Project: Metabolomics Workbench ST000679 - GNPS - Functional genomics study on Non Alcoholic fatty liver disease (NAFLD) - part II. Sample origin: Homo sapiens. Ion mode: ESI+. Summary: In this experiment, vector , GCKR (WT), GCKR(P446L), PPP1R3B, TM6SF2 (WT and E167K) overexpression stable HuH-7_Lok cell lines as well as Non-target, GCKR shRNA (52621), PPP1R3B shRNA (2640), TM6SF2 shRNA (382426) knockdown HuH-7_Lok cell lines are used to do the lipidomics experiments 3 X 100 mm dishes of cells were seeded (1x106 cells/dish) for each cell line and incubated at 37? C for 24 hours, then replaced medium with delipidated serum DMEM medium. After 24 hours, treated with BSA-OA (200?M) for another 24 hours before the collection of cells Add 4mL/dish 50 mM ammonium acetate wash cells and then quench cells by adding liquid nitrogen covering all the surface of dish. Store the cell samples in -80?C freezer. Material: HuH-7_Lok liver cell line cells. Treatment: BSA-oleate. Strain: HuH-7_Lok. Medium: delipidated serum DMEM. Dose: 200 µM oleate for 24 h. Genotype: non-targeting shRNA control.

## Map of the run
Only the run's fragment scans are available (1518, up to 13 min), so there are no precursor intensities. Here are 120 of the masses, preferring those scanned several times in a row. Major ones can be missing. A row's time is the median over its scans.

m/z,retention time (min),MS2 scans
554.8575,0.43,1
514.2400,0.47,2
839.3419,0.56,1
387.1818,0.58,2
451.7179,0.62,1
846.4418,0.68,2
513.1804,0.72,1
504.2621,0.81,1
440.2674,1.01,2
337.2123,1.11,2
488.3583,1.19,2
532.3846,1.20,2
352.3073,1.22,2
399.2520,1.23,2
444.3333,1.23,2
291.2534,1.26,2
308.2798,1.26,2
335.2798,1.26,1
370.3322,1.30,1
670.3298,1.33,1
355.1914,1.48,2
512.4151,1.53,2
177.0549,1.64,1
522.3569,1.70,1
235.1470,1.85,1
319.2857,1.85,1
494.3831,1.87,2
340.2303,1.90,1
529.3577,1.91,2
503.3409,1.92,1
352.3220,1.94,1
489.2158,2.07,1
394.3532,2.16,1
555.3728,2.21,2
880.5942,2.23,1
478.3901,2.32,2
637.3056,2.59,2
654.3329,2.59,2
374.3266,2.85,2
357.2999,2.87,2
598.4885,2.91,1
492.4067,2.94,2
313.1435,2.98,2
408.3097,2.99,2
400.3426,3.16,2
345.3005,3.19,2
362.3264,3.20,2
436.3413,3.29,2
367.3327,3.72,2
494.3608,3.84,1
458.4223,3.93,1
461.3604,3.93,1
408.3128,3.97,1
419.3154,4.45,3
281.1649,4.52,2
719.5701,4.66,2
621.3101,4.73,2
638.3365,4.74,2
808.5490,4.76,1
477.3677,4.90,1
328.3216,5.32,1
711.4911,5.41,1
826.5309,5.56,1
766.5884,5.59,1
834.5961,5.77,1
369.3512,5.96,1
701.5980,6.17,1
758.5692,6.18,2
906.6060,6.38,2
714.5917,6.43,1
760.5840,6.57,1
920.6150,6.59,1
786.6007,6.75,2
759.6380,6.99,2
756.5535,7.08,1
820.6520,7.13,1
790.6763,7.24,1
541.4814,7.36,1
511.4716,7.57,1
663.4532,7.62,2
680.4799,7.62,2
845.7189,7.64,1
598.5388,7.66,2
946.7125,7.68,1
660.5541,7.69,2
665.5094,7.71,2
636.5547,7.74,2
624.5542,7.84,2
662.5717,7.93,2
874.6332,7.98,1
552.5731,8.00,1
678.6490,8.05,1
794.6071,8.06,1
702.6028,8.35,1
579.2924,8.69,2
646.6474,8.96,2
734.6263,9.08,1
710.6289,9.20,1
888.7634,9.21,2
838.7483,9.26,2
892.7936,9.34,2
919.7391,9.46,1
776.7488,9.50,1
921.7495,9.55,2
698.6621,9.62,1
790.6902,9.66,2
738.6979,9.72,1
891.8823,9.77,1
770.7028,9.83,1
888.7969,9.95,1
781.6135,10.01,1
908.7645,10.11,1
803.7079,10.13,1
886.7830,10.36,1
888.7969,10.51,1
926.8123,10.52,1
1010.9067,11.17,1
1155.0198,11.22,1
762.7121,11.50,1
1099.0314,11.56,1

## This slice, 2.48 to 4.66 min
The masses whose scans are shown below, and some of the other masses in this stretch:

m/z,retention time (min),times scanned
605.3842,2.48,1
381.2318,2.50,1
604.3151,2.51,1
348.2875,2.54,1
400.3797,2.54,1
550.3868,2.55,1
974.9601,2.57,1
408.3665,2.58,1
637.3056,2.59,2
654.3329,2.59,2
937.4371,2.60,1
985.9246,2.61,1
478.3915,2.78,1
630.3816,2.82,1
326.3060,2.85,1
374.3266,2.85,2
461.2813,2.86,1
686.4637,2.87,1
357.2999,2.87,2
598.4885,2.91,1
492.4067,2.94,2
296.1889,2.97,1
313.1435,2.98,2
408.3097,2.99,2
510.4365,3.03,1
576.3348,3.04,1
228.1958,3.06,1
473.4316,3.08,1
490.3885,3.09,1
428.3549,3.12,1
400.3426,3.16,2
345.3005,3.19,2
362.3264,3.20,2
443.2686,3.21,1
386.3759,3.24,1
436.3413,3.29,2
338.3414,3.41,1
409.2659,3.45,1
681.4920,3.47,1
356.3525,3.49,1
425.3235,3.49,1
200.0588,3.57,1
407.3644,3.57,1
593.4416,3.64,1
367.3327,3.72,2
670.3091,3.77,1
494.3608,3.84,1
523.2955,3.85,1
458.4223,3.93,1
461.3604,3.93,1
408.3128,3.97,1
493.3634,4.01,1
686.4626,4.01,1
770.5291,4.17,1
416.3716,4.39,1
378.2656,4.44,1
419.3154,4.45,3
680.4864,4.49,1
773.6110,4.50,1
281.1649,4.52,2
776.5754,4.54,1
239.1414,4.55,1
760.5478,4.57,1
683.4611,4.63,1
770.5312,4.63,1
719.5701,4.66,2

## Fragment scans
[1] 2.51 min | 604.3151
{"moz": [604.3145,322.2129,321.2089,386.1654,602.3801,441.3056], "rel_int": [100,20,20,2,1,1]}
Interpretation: Formula candidates: C29H50NO10S+, score 0.09.

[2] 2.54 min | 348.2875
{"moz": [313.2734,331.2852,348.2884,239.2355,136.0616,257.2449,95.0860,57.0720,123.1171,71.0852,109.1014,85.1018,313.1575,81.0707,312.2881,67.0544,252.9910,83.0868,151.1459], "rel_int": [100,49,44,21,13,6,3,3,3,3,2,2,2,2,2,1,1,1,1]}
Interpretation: Best ion formula, uncertain: C20H39NNaO2+. Another ion of the same compound would help confirm this.
Fragment ions: 239.2355: C16H31O+ | 348.2884: C20H39NNaO2+ precursor

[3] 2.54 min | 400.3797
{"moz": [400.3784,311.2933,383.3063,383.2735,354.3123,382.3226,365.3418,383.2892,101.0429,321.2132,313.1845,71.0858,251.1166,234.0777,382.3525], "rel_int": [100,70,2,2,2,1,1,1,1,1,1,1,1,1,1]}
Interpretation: Best ion formula, uncertain: C24H50NO3+.
Fragment ions: 311.2933: C20H39O2+ (loss of C4H11NO) | 400.3784: C24H50NO3+ precursor
Structure candidates for C24H50NO3 [M]+, most likely first: 2-hydroxyethyl-dimethyl-(2-octadecanoyloxyethyl)azanium, CCCCCCCCCCCCCCCCCC(=O)OCC[N+](C)(C)CCO: 14% | other: 86%

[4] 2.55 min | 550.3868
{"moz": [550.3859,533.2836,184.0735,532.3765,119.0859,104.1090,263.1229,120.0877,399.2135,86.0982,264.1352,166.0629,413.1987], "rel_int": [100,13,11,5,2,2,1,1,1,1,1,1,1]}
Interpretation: The ion is C28H57NO7P+. Likely class: Glycerophospholipids.
Fragment ions: 119.0859: C9H11+ | 166.0629: C5H13NO3P+ | 184.0735: C5H15NO4P+ | 264.1352: C11H23NO4P+ | 532.3765: C28H55NO6P+ (loss of H2O) | 550.3859: C28H57NO7P+ precursor

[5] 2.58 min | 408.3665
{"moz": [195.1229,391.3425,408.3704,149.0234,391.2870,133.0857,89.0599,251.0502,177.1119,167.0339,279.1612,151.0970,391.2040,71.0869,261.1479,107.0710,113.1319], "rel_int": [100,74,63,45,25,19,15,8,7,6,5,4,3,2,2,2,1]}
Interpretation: Tentatively 2-[2-[2-(2-tetradecoxyethoxy)ethoxy]ethoxy]ethanol, CCCCCCCCCCCCCCOCCOCCOCCOCCO or a related isomer (C22H46O5, [M+NH4]+). Likely class: Organooxygen compounds.
Fragment ions: 151.0970: C6H15O4+ | 195.1229: C8H19O5+ | 391.3425: C22H47O5+ (loss of NH3) | 408.3704: C22H50NO5+ precursor

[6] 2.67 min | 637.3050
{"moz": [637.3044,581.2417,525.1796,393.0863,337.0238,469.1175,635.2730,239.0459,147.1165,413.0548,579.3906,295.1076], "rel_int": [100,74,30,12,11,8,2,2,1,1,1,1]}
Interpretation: Best ion formula, uncertain: C33H51O8P2+. Another ion of the same compound would help confirm this.
Fragment ions: 393.0863: C15H23O8P2+ | 469.1175: C21H27O8P2+ | 525.1796: C25H35O8P2+ | 581.2417: C29H43O8P2+ (loss of C4H8) | 637.3044: C33H51O8P2+ precursor

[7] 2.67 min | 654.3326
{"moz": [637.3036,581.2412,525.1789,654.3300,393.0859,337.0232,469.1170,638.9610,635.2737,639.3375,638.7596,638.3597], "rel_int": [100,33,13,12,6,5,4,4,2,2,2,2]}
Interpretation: [M+NH4]+ of C33H50O8P2; best candidate, uncertain: CC(C)(C)c1ccc(OP2(=O)OCC3(CO2)COP(=O)(Oc2ccc(C(C)(C)C)cc2C(C)(C)C)OC3)c(C(C)(C)C)c1.
Fragment ions: 337.0232: C11H15O8P2+ | 393.0859: C15H23O8P2+ | 469.1170: C21H27O8P2+ | 525.1789: C25H35O8P2+ | 581.2412: C29H43O8P2+ (loss of C4H11N) | 637.3036: C33H51O8P2+ (loss of NH3) | 654.3300: C33H54NO8P2+ precursor
Structure candidates for C33H50O8P2 [M+NH4]+, most likely first: CC(C)(C)c1ccc(OP2(=O)OCC3(CO2)COP(=O)(Oc2ccc(C(C)(C)C)cc2C(C)(C)C)OC3)c(C(C)(C)C)c1: 63% | other: 37%

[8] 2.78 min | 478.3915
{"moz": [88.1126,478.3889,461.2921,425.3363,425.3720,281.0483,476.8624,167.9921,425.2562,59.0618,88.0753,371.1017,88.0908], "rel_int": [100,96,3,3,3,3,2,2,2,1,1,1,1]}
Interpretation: Formula candidates: C29H52NO4+, score 0.14. Low-mass fragments fit 88.1126 C5H14N+.

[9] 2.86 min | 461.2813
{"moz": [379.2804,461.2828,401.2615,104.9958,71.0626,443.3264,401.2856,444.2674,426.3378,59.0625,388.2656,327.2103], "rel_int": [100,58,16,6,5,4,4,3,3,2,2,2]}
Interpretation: Formula candidates: C26H41N2O3S+, score 0.11. Precursor loses C2H4O2 to 401.2615.

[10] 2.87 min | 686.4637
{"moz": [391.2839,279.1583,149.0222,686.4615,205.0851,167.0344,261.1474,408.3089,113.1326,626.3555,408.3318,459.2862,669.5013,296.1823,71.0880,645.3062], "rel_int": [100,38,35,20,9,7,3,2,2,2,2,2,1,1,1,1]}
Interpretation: Formula candidates: C40H64NO8+, score 0.14.

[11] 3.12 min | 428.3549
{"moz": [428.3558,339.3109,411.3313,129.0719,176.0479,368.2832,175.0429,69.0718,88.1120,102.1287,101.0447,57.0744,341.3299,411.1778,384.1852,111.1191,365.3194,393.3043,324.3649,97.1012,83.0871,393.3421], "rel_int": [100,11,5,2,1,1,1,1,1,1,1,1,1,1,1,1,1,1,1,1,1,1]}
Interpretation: Precursor loses NH3 to 411.3313. Low-mass fragments fit 102.1287 C6H16N+, 97.1012 C7H13+, 88.1120 C5H14N+.

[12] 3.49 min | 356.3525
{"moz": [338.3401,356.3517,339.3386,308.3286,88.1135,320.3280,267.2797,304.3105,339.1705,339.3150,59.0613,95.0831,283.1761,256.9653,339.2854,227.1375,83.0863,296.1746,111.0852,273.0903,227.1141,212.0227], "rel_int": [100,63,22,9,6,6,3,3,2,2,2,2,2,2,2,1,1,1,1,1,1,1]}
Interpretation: Likely formula C22H45NO2 ([M+H]+, ion C22H46NO2+).
Fragment ions: 308.3286: C21H42N+ (loss of CH4O2) | 338.3401: C22H44NO+ (loss of H2O) | 356.3517: C22H46NO2+ precursor

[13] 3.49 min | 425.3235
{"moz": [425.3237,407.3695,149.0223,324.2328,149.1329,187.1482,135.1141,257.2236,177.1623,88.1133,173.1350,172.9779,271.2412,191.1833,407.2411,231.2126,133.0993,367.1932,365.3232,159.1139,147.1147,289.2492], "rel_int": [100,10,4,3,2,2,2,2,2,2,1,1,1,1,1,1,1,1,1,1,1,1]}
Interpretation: The ion is C23H46NaO5+. Another ion of the same compound would help confirm this.

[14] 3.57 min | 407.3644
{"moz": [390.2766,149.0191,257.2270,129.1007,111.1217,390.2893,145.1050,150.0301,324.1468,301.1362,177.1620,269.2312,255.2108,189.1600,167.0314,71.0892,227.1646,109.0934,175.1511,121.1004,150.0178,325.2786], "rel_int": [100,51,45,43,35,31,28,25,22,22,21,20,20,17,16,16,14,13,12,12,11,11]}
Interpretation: No annotation.

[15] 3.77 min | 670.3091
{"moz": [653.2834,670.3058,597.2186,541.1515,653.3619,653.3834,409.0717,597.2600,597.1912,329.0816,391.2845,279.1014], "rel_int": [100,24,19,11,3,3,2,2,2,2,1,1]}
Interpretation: Formula candidates: C38H44N3O8+, score 0.16; C32H48NO14+, score 0.15. Precursor loses NH3 to 653.2834.

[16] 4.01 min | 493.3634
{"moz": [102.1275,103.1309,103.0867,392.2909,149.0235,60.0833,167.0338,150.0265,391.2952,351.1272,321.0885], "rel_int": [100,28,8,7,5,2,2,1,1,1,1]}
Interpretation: Formula candidates: C28H49N2O5+, score 0.24. Low-mass fragments fit 103.0867 C4H11N2O+, 102.1275 C6H16N+.

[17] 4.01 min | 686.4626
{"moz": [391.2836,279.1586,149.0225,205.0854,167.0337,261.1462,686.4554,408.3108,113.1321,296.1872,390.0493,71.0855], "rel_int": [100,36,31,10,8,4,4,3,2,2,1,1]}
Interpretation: Best ion formula, uncertain: C40H64NO8+. Another ion of the same compound would help confirm this.
Fragment ions: 149.0225: C8H5O3+ | 167.0337: C8H7O4+ | 205.0854: C12H13O3+ | 279.1586: C16H23O4+ | 391.2836: C24H39O4+ | 686.4554: C40H64NO8+ precursor

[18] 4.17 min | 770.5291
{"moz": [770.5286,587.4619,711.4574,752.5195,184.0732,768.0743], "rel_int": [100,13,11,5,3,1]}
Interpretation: Precursor loses H2O to 752.5195, C3H9N to 711.4574.

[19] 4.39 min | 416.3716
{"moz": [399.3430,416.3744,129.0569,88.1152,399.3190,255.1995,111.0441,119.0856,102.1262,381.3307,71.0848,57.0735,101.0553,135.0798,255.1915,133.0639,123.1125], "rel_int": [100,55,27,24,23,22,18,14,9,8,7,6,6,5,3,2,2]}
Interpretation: Low-mass fragments fit 119.0856 C9H11+, 71.0848 C5H11+.

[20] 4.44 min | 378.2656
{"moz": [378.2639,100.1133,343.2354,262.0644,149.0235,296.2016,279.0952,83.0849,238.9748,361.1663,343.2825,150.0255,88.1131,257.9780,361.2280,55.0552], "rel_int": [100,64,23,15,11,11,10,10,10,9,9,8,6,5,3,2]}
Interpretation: Low-mass fragments fit 100.1133 C6H14N+, 88.1131 C5H14N+, 83.0849 C6H11+.

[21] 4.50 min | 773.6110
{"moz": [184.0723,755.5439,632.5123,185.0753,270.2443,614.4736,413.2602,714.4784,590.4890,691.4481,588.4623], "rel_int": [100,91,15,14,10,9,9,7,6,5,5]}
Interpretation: A weak lead: SM 38:2;O3, C43H85N2O7P, [M+H]+.
Fragment ions: 184.0723: C5H15NO4P+ | 270.2443: C16H32NO2+ | 590.4890: C33H69NO5P+

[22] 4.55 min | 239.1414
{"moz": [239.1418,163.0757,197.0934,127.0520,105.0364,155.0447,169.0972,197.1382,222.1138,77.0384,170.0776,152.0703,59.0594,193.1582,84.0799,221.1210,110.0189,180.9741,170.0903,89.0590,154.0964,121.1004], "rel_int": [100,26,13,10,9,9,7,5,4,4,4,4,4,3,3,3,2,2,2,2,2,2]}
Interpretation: Low-mass fragments fit 89.0590 C4H9O2+, 77.0384 C6H5+, 59.0594 C2H7N2+.

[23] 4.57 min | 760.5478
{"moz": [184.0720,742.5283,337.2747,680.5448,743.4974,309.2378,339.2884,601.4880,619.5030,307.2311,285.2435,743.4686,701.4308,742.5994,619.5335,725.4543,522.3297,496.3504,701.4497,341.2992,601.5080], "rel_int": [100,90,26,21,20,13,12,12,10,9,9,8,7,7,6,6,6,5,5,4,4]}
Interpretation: Best ion formula, uncertain: C41H79NO9P+.

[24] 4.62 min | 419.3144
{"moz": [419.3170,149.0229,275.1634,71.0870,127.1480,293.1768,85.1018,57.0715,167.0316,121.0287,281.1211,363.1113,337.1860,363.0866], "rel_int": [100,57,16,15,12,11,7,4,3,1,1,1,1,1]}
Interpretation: [M+H]+ of C26H42O4; probably Diisononyl phthalate, CC(C)CCCCCCOC(=O)c1ccccc1C(=O)OCCCCCCC(C)C or a near isomer. Likely class: Benzene and substituted derivatives.
Fragment ions: 85.1018: C6H13+ | 127.1480: C9H19+ | 149.0229: C8H5O3+ | 275.1634: C17H23O3+ | 293.1768: C17H25O4+ | 419.3170: C26H43O4+ precursor

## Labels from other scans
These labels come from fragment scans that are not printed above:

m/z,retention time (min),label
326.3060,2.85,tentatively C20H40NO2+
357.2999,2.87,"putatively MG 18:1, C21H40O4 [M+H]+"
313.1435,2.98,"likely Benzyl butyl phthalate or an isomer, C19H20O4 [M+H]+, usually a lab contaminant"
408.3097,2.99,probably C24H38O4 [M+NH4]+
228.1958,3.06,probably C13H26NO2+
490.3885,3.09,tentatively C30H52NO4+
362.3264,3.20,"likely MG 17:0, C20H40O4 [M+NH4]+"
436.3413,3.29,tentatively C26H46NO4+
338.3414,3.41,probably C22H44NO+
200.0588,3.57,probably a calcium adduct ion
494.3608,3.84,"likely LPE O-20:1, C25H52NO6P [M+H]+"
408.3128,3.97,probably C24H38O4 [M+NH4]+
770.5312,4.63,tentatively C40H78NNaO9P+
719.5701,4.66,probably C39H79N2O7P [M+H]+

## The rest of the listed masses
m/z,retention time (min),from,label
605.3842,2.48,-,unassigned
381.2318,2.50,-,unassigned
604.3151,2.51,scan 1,unassigned
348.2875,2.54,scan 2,tentatively C20H39NNaO2+
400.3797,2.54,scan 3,tentatively C24H50NO3+
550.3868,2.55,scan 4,C28H57NO7P+
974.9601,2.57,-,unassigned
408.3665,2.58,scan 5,"tentatively 2-[2-[2-(2-tetradecoxyethoxy)ethoxy]ethoxy]ethanol or an isomer, C22H46O5 [M+NH4]+, usually a lab contaminant"
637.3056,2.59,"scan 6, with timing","probably [M+H]+ of the molecule that gives 654.3329 (C33H50O8P2), usually a lab contaminant"
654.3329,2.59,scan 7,"tentatively CC(C)(C)c1ccc(OP2(=O)OCC3(CO2)COP(=O)(Oc2ccc(C(C)(C)C)cc2C(C)(C)C)OC3)c(C(C)(C)C)c1, C33H50O8P2 [M+NH4]+, usually a lab contaminant"
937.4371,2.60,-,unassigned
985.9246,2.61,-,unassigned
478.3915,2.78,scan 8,unassigned
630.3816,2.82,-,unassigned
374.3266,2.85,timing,probably [M+NH4]+ of the molecule that gives 357.2999 (putatively MG 18:1)
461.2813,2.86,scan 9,unassigned
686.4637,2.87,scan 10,unassigned
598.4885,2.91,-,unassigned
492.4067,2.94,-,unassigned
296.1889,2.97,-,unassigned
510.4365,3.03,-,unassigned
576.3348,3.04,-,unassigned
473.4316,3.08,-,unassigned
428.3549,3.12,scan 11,unassigned
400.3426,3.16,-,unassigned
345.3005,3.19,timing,probably [M+H]+ of the molecule that gives 362.3264 (likely MG 17:0)
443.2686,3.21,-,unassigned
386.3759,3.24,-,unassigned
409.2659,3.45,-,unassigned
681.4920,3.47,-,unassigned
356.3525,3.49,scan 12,probably C22H45NO2 [M+H]+
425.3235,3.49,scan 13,probably C23H46NaO5+
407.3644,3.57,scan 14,unassigned
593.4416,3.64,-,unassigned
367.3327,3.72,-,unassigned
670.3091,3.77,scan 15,unassigned
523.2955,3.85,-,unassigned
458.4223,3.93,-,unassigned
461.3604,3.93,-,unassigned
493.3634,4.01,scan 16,unassigned
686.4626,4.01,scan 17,tentatively C40H64NO8+
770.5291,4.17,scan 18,unassigned
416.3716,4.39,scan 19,unassigned
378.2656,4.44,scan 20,unassigned
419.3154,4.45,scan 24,"likely Diisononyl phthalate or an isomer, C26H42O4 [M+H]+, usually a lab contaminant"
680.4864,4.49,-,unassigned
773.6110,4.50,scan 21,"tentatively SM 38:2;O3, C43H85N2O7P [M+H]+"
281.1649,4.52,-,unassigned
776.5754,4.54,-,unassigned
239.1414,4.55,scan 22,unassigned
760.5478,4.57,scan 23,tentatively C41H79NO9P+
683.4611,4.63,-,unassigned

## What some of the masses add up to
- At 2.59 min, 2 masses probably come from one molecule, tentatively CC(C)(C)c1ccc(OP2(=O)OCC3(CO2)COP(=O)(Oc2ccc(C(C)(C)C)cc2C(C)(C)C)OC3)c(C(C)(C)C)c1 (C33H50O8P2), usually a lab contaminant: 654.3329 [M+NH4]+ and 637.3056 [M+H]+.
- At 2.87 min, 2 masses probably come from one molecule, putatively MG 18:1 (C21H40O4): 357.2999 [M+H]+ and 374.3266 [M+NH4]+.
- At 3.20 min, 2 masses probably come from one molecule, likely MG 17:0 (C20H40O4): 362.3264 [M+NH4]+ and 345.3005 [M+H]+.